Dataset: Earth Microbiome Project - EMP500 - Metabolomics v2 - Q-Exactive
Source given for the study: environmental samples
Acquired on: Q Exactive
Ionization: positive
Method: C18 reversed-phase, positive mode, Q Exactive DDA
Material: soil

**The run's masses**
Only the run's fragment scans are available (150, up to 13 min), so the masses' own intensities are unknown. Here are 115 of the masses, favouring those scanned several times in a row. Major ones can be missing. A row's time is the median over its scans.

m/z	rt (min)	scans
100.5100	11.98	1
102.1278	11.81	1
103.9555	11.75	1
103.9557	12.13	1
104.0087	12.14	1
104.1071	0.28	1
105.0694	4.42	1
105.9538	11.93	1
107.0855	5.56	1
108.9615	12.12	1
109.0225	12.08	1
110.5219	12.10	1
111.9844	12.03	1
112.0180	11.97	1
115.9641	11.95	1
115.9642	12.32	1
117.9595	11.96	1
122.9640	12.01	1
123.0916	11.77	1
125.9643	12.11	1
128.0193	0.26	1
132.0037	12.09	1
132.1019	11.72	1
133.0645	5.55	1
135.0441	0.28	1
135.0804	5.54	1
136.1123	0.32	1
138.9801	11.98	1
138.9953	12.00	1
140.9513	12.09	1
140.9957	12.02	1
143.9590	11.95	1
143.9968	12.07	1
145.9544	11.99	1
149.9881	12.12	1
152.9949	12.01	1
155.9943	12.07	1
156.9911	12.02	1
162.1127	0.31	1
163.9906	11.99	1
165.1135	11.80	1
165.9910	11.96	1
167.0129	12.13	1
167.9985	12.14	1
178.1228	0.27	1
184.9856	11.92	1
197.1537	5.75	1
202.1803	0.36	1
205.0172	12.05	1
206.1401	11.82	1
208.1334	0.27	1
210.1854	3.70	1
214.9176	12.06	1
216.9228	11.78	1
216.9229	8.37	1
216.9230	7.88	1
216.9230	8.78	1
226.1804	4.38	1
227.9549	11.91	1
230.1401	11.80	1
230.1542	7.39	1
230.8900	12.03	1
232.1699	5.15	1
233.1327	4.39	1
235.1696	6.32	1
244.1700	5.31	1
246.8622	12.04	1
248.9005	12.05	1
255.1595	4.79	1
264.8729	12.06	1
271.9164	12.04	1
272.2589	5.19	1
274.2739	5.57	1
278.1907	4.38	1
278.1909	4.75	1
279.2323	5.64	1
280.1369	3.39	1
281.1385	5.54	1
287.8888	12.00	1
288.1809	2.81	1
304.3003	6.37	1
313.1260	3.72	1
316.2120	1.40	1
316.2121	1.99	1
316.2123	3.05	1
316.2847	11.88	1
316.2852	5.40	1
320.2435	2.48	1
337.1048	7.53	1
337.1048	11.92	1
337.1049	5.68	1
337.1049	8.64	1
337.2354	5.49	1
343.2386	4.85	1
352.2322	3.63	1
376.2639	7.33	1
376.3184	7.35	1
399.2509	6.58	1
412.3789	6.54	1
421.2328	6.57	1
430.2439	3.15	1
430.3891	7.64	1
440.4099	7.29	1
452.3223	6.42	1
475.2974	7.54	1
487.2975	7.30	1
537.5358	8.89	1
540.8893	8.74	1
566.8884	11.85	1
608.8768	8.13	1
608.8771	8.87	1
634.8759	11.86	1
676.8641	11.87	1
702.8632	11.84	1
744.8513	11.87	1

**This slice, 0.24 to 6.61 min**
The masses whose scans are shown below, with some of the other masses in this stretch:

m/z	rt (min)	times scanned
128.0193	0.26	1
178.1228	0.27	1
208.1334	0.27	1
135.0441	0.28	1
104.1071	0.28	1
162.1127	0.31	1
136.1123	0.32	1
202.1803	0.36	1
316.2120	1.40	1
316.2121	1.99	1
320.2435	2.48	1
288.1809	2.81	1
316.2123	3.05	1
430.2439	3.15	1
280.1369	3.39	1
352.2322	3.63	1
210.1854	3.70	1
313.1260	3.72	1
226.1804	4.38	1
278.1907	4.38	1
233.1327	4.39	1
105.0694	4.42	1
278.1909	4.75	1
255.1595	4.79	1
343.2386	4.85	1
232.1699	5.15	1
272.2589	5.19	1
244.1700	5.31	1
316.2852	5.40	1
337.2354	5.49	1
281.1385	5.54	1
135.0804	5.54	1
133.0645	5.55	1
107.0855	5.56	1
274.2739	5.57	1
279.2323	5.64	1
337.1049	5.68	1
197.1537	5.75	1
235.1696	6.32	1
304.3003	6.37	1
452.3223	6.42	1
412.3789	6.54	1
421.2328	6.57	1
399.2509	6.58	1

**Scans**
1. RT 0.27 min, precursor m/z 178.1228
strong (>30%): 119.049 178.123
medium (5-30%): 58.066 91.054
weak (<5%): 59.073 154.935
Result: The ion is C11H16NO+.
Peaks:
  58.066 C3H8N+
  91.054 C7H7+
  119.049 C8H7O+
  178.123 precursor
Structure candidates for C11H16NO [M]+, most likely first:
  (3-formylphenyl)methyl-trimethylazanium, C[N+](C)(C)Cc1cccc(C=O)c1 (0.34)
  (2-formylphenyl)methyl-trimethylazanium, C[N+](C)(C)Cc1ccccc1C=O (0.27)
  trimethyl(phenacyl)azanium, C[N+](C)(C)CC(=O)c1ccccc1 (0.16)
  (4-formylphenyl)methyl-trimethylazanium, C[N+](C)(C)Cc1ccc(C=O)cc1 (0.04)
  other (0.19)

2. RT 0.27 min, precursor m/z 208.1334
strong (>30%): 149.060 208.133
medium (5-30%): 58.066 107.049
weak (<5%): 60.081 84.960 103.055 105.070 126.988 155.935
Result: The ion is C12H18NO2+.
Peaks:
  58.066 C3H8N+
  60.081 C3H10N+
  107.049 C7H7O+
  149.060 C9H9O2+
  208.133 precursor

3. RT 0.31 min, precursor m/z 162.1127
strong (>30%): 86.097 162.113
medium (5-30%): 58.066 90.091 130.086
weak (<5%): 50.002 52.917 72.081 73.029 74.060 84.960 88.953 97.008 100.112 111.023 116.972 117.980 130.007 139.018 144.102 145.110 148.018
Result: The ion is C7H16NO3+.
Peaks:
  58.066 C3H8N+
  72.081 C4H10N+
  73.029 C3H5O2+
  74.060 C3H8NO+
  86.097 C5H12N+
  90.091 C4H12NO+
  100.112 C6H14N+
  130.086 C6H12NO2+
  144.102 C7H14NO2+
  162.113 precursor

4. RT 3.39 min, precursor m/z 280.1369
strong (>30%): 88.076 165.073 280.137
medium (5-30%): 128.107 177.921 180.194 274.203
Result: C15H21NO2S, seen as [M+H]+; assigned to 2-Methyl-4'-(methylthio)-2-morpholinopropiophenone, CSc1ccc(C(=O)C(C)(C)N2CCOCC2)cc1. Likely class: Benzene and substituted derivatives.
Peaks:
  88.076 C4H10NO+ (*N1CCOCC1)
  128.107 C7H14NO+ (*C(C)(C)N1CCOCC1)
  165.073 C10H13S+
  280.137 precursor
Structure candidates for C15H21NO2S [M+H]+, most likely first:
  2-Methyl-4'-(methylthio)-2-morpholinopropiophenone, CSc1ccc(C(=O)C(C)(C)N2CCOCC2)cc1 (0.98)
  other (0.02)

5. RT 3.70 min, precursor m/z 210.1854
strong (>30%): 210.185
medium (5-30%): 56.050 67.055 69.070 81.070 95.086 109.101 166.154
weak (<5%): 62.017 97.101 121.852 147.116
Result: The ion is C13H24NO+.
Peaks:
  56.050 C3H6N+
  67.055 C5H7+
  69.070 C5H9+
  81.070 C6H9+
  95.086 C7H11+
  97.101 C7H13+
  109.101 C8H13+
  147.116 C11H15+
  210.185 precursor

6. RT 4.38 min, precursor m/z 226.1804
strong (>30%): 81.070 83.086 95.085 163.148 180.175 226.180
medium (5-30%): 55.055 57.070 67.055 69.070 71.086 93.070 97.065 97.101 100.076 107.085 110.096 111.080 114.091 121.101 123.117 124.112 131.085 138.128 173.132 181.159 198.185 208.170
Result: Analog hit: FA 13:1;O2 | [M+H-H2O]+ | delta -0.9840 | +HN -O. Ion formula C13H24NO2+. Probably O replaced by NH (such as acid to amide); the site is not known. Treat the relationship as a lead only.
Peaks:
  55.055 C4H7+
  57.070 C4H9+
  67.055 C5H7+
  69.070 C5H9+
  71.086 C5H11+
  81.070 C6H9+
  83.086 C6H11+
  93.070 C7H9+
  95.085 C7H11+
  97.065 C6H9O+
  97.101 C7H13+
  100.076 C5H10NO+
  107.085 C8H11+
  110.096 C7H12N+
  111.080 C7H11O+
  114.091 C6H12NO+
  121.101 C9H13+
  123.117 C9H15+
  124.112 C8H14N+
  138.128 C9H16N+
  163.148 C12H19+
  180.175 C12H22N+
  181.159 C12H21O+
  226.180 precursor

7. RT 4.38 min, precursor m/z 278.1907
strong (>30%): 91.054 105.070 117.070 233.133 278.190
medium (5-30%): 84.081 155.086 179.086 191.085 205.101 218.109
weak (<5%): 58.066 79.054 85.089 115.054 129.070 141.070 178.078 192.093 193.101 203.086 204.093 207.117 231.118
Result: Amitriptyline, C20H23N, [M+H]+, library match (level 2). SMILES CN(C)CCC=C1c2ccccc2CCc2ccccc21.
Peaks:
  58.066 C3H8N+ dimethyliminium
  84.081 C5H10N+
  91.054 C7H7+ benzyl/tropylium
  105.070 C8H9+
  115.054 C9H7+
  117.070 C9H9+
  129.070 C10H9+
  141.070 C11H9+
  155.086 C12H11+
  179.086 C14H11+
  191.085 C15H11+
  193.101 C15H13+
  205.101 C16H13+ (*C=C1c2ccccc2CCc2ccccc21)
  207.117 C16H15+ (*C=C1c2ccccc2CCc2ccccc21)
  218.109 C17H14+•
  233.133 C18H17+
  278.190 precursor

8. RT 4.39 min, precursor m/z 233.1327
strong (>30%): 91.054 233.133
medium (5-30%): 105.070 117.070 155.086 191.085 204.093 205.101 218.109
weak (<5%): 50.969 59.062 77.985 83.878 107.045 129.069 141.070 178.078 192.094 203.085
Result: The ion is C18H17+.
Peaks:
  91.054 C7H7+
  105.070 C8H9+
  117.070 C9H9+
  129.069 C10H9+
  155.086 C12H11+
  191.085 C15H11+
  203.085 C16H11+
  204.093 C16H12+•
  205.101 C16H13+
  218.109 C17H14+•
  233.133 precursor

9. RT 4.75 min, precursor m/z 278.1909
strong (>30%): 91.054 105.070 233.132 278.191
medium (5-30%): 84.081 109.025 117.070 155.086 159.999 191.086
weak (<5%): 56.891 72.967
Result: The ion is C20H24N+.
Peaks:
  84.081 C5H10N+
  91.054 C7H7+
  105.070 C8H9+
  117.070 C9H9+
  155.086 C12H11+
  191.086 C15H11+
  233.132 C18H17+
  278.191 precursor

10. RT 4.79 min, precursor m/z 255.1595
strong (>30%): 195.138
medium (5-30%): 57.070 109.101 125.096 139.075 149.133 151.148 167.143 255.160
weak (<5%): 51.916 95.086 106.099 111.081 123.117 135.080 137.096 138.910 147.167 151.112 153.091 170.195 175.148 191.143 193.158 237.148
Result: The ion is C14H23O4+.
Peaks:
  57.070 C4H9+
  109.101 C8H13+
  125.096 C8H13O+
  135.080 C9H11O+
  139.075 C8H11O2+
  149.133 C11H17+
  151.148 C11H19+
  167.143 C11H19O+
  191.143 C13H19O+
  193.158 C13H21O+
  195.138 C12H19O2+
  255.160 precursor

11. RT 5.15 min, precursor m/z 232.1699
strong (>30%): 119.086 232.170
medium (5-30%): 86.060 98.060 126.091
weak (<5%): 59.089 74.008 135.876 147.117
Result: Likely formula C15H21NO ([M+H]+, ion C15H22NO+).
Peaks:
  86.060 C4H8NO+
  98.060 C5H8NO+
  119.086 C9H11+
  126.091 C7H12NO+
  147.117 C11H15+
  232.170 precursor

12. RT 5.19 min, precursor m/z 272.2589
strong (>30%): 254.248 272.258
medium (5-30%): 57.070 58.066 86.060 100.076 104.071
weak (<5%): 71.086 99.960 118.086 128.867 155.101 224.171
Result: Likely formula C16H33NO2 ([M+H]+, ion C16H34NO2+).
Peaks:
  57.070 C4H9+
  58.066 C3H8N+
  71.086 C5H11+
  86.060 C4H8NO+
  100.076 C5H10NO+
  104.071 C4H10NO2+
  254.248 C16H32NO+
  272.258 precursor
Structure candidates for C16H33NO2 [M+H]+, most likely first:
  CCCCCCCCCCCCN1CCOC(O)C1 (in silico) (0.11)
  other (0.89)

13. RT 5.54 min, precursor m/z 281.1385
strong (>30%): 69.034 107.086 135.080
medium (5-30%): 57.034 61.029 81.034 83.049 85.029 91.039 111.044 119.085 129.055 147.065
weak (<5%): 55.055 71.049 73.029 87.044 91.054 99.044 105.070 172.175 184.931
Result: The ion is C15H21O5+.
Peaks:
  57.034 C3H5O+
  61.029 C2H5O2+
  69.034 C4H5O+
  81.034 C5H5O+
  83.049 C5H7O+
  85.029 C4H5O2+
  91.039 C3H7O3+
  99.044 C5H7O2+
  107.086 C8H11+
  111.044 C6H7O2+
  119.085 C9H11+
  129.055 C6H9O3+
  135.080 C9H11O+
  147.065 C6H11O4+
Structure candidates for C15H22O6 [M+H-H2O]+, most likely first:
  Cc1ccc(C2OC(CO)C(O)C(C(O)CO)O2)cc1C (0.27)
  Cc1ccc(C2OCC(O)C(C(O)C(O)CO)O2)cc1C (0.09)
  Cc1ccc(C2OCC(O)C(C(O)C(O)CO)O2)c(C)c1 (0.07)
  other (0.57)

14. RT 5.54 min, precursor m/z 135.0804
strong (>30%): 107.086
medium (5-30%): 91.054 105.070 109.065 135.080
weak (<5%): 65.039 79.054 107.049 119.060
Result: The ion is C9H11O+.
Peaks:
  79.054 C6H7+
  91.054 C7H7+
  105.070 C8H9+
  107.086 C8H11+
  109.065 C7H9O+
  135.080 precursor

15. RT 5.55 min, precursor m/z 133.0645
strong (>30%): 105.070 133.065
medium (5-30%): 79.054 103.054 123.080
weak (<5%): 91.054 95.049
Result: The ion is C9H9O+.
Peaks:
  79.054 C6H7+
  95.049 C6H7O+
  103.054 C8H7+
  105.070 C8H9+
  133.065 precursor

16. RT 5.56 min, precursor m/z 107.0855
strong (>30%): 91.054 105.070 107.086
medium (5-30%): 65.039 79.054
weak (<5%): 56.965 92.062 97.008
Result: The ion is C8H11+.
Peaks:
  65.039 C5H5+
  79.054 C6H7+
  91.054 C7H7+
  107.086 precursor

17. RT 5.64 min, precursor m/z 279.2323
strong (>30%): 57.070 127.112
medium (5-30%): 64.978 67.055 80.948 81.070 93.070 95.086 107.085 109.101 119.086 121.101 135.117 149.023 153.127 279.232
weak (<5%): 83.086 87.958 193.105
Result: The ion is C18H31O2+.
Peaks:
  57.070 C4H9+
  67.055 C5H7+
  81.070 C6H9+
  93.070 C7H9+
  95.086 C7H11+
  107.085 C8H11+
  109.101 C8H13+
  119.086 C9H11+
  121.101 C9H13+
  127.112 C8H15O+
  135.117 C10H15+
  153.127 C10H17O+
  279.232 precursor

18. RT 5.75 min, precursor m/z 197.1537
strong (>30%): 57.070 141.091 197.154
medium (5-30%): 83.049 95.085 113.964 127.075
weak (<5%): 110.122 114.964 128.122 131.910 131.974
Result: Likely formula C12H20O2 ([M+H]+, ion C12H21O2+).
Peaks:
  57.070 C4H9+
  83.049 C5H7O+
  95.085 C7H11+
  127.075 C7H11O2+
  141.091 C8H13O2+
  197.154 precursor
Structure candidates for C12H20O2 [M+H]+, most likely first:
  2-tert-butyl-5,5-dimethylcyclohexane-1,3-dione, CC1(C)CC(=O)C(C(C)(C)C)C(=O)C1 (0.44)
  5,5-dimethyl-3-(2-methylpropoxy)cyclohex-2-en-1-one, CC(C)COC1=CC(=O)CC(C)(C)C1 (0.06)
  other (0.50)

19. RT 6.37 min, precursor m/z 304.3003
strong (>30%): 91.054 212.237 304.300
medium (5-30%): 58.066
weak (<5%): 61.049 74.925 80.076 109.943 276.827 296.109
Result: [M]+ of C21H38N: Benzododecinium, CCCCCCCCCCCC[N+](C)(C)Cc1ccccc1, or an isomer much like it.
Peaks:
  58.066 C3H8N+
  91.054 C7H7+
  212.237 C14H30N+
  304.300 precursor

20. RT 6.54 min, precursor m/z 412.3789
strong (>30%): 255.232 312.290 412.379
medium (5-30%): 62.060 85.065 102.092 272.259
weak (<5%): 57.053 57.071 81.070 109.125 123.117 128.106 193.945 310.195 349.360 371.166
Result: Likely formula C25H49NO3 ([M+H]+, ion C25H50NO3+).
Peaks:
  62.060 C2H8NO+
  85.065 C5H9O+
  102.092 C5H12NO+
  123.117 C9H15+
  255.232 C16H31O2+
  272.259 C16H34NO2+
  312.290 C19H38NO2+
  412.379 precursor
Structure candidates for C25H49NO3 [M+H]+, most likely first:
  CCCCCCCCCCCCCC(=O)OCCN1C(C)(C)CC(O)CC1(C)C (in silico) (0.18)
  other (0.82)

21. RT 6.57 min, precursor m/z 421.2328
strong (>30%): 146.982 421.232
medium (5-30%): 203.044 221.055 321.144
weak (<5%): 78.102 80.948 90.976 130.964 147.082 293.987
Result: Likely formula C18H39O7P ([M+Na]+, ion C18H39NaO7P+).
Peaks:
  146.982 C2H5NaO4P+
  203.044 C6H13NaO4P+
  221.055 C6H15NaO5P+
  321.144 C12H27NaO6P+
  421.232 precursor
Structure candidates for C18H39O7P [M+Na]+, most likely first:
  Tri(butoxyethyl)phosphate, CCCCOCCOP(=O)(OCCOCCCC)OCCOCCCC (0.17)
  other (0.83)

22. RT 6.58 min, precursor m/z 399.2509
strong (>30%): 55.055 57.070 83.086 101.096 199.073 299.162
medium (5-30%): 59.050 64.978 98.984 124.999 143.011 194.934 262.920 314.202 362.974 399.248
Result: Appears at about the same time as scan 21, and together they fit one molecule, C18H39O7P, as [M+Na]+ there and [M+H]+ here. C18H39O7P, seen as [M+H]+; assigned to Tri(butoxyethyl)phosphate, CCCCOCCOP(=O)(OCCOCCCC)OCCOCCCC. Likely class: Organic phosphoric acids and derivatives.
Peaks:
  55.055 C4H7+
  57.070 C4H9+ (*CCCC)
  59.050 C3H7O+
  83.086 C6H11+
  98.984 H4O4P+
  101.096 C6H13O+ (*CCOCCCC)
  124.999 C2H6O4P+
  143.011 C2H8O5P+
  199.073 C6H16O5P+
  299.162 C12H28O6P+ (*OP(=O)(OCCOCCCC)OCCOCCCC)
  399.248 precursor
Structure candidates for C18H39O7P [M+H]+, most likely first:
  Tri(butoxyethyl)phosphate, CCCCOCCOP(=O)(OCCOCCCC)OCCOCCCC (0.97)
  other (0.03)

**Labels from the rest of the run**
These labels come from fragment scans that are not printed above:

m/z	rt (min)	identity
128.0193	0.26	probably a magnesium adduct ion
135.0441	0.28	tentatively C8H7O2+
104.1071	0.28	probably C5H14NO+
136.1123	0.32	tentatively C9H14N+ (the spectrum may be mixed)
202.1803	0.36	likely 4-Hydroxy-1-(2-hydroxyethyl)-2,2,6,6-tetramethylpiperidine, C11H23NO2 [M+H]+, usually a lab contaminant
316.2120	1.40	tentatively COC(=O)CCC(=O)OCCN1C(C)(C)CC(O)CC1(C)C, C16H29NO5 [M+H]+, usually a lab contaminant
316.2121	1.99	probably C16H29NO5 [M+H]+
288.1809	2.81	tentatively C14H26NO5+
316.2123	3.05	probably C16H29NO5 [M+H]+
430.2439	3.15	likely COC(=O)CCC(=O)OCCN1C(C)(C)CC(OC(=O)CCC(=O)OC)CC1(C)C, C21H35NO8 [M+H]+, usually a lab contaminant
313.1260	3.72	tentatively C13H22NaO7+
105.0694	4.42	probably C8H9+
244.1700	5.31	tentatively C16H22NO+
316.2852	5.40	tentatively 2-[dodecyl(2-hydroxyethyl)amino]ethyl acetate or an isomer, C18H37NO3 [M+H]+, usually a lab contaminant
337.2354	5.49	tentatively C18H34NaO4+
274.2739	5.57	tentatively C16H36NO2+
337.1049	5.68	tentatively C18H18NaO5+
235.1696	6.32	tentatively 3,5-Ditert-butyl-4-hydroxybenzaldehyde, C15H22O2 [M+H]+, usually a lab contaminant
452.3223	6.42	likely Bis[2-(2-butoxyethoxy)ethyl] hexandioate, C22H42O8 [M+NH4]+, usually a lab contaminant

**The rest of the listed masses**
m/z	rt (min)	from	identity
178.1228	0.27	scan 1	C11H16NO+
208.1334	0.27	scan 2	C12H18NO2+
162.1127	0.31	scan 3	C7H16NO3+
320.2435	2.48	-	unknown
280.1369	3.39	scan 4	2-Methyl-4'-(methylthio)-2-morpholinopropiophenone, C15H21NO2S [M+H]+, usually a lab contaminant
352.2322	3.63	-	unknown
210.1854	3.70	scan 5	C13H24NO+
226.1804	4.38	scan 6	C13H24NO2+
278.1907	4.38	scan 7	putatively Amitriptyline, C20H23N [M+H]+
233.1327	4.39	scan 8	C18H17+
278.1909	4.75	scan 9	C20H24N+
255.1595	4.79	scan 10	C14H23O4+
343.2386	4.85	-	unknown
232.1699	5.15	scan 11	probably C15H21NO [M+H]+
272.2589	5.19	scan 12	probably C16H33NO2 [M+H]+
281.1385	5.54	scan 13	C15H21O5+
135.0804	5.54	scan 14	C9H11O+
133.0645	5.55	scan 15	C9H9O+
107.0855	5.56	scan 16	C8H11+
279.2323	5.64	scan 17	C18H31O2+
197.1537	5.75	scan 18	probably C12H20O2 [M+H]+
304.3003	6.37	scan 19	Benzododecinium or an isomer, C21H38N [M]+, usually a lab contaminant
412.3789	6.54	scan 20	probably C25H49NO3 [M+H]+
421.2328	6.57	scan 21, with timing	probably [M+Na]+ of the molecule that gives 399.2509 (Tri(butoxyethyl)phosphate), usually a lab contaminant
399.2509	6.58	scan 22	Tri(butoxyethyl)phosphate, C18H39O7P [M+H]+, usually a lab contaminant

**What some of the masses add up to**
- At 6.58 min, 2 masses probably come from one molecule, Tri(butoxyethyl)phosphate (C18H39O7P), usually a lab contaminant: 399.2509 [M+H]+ and 421.2328 [M+Na]+.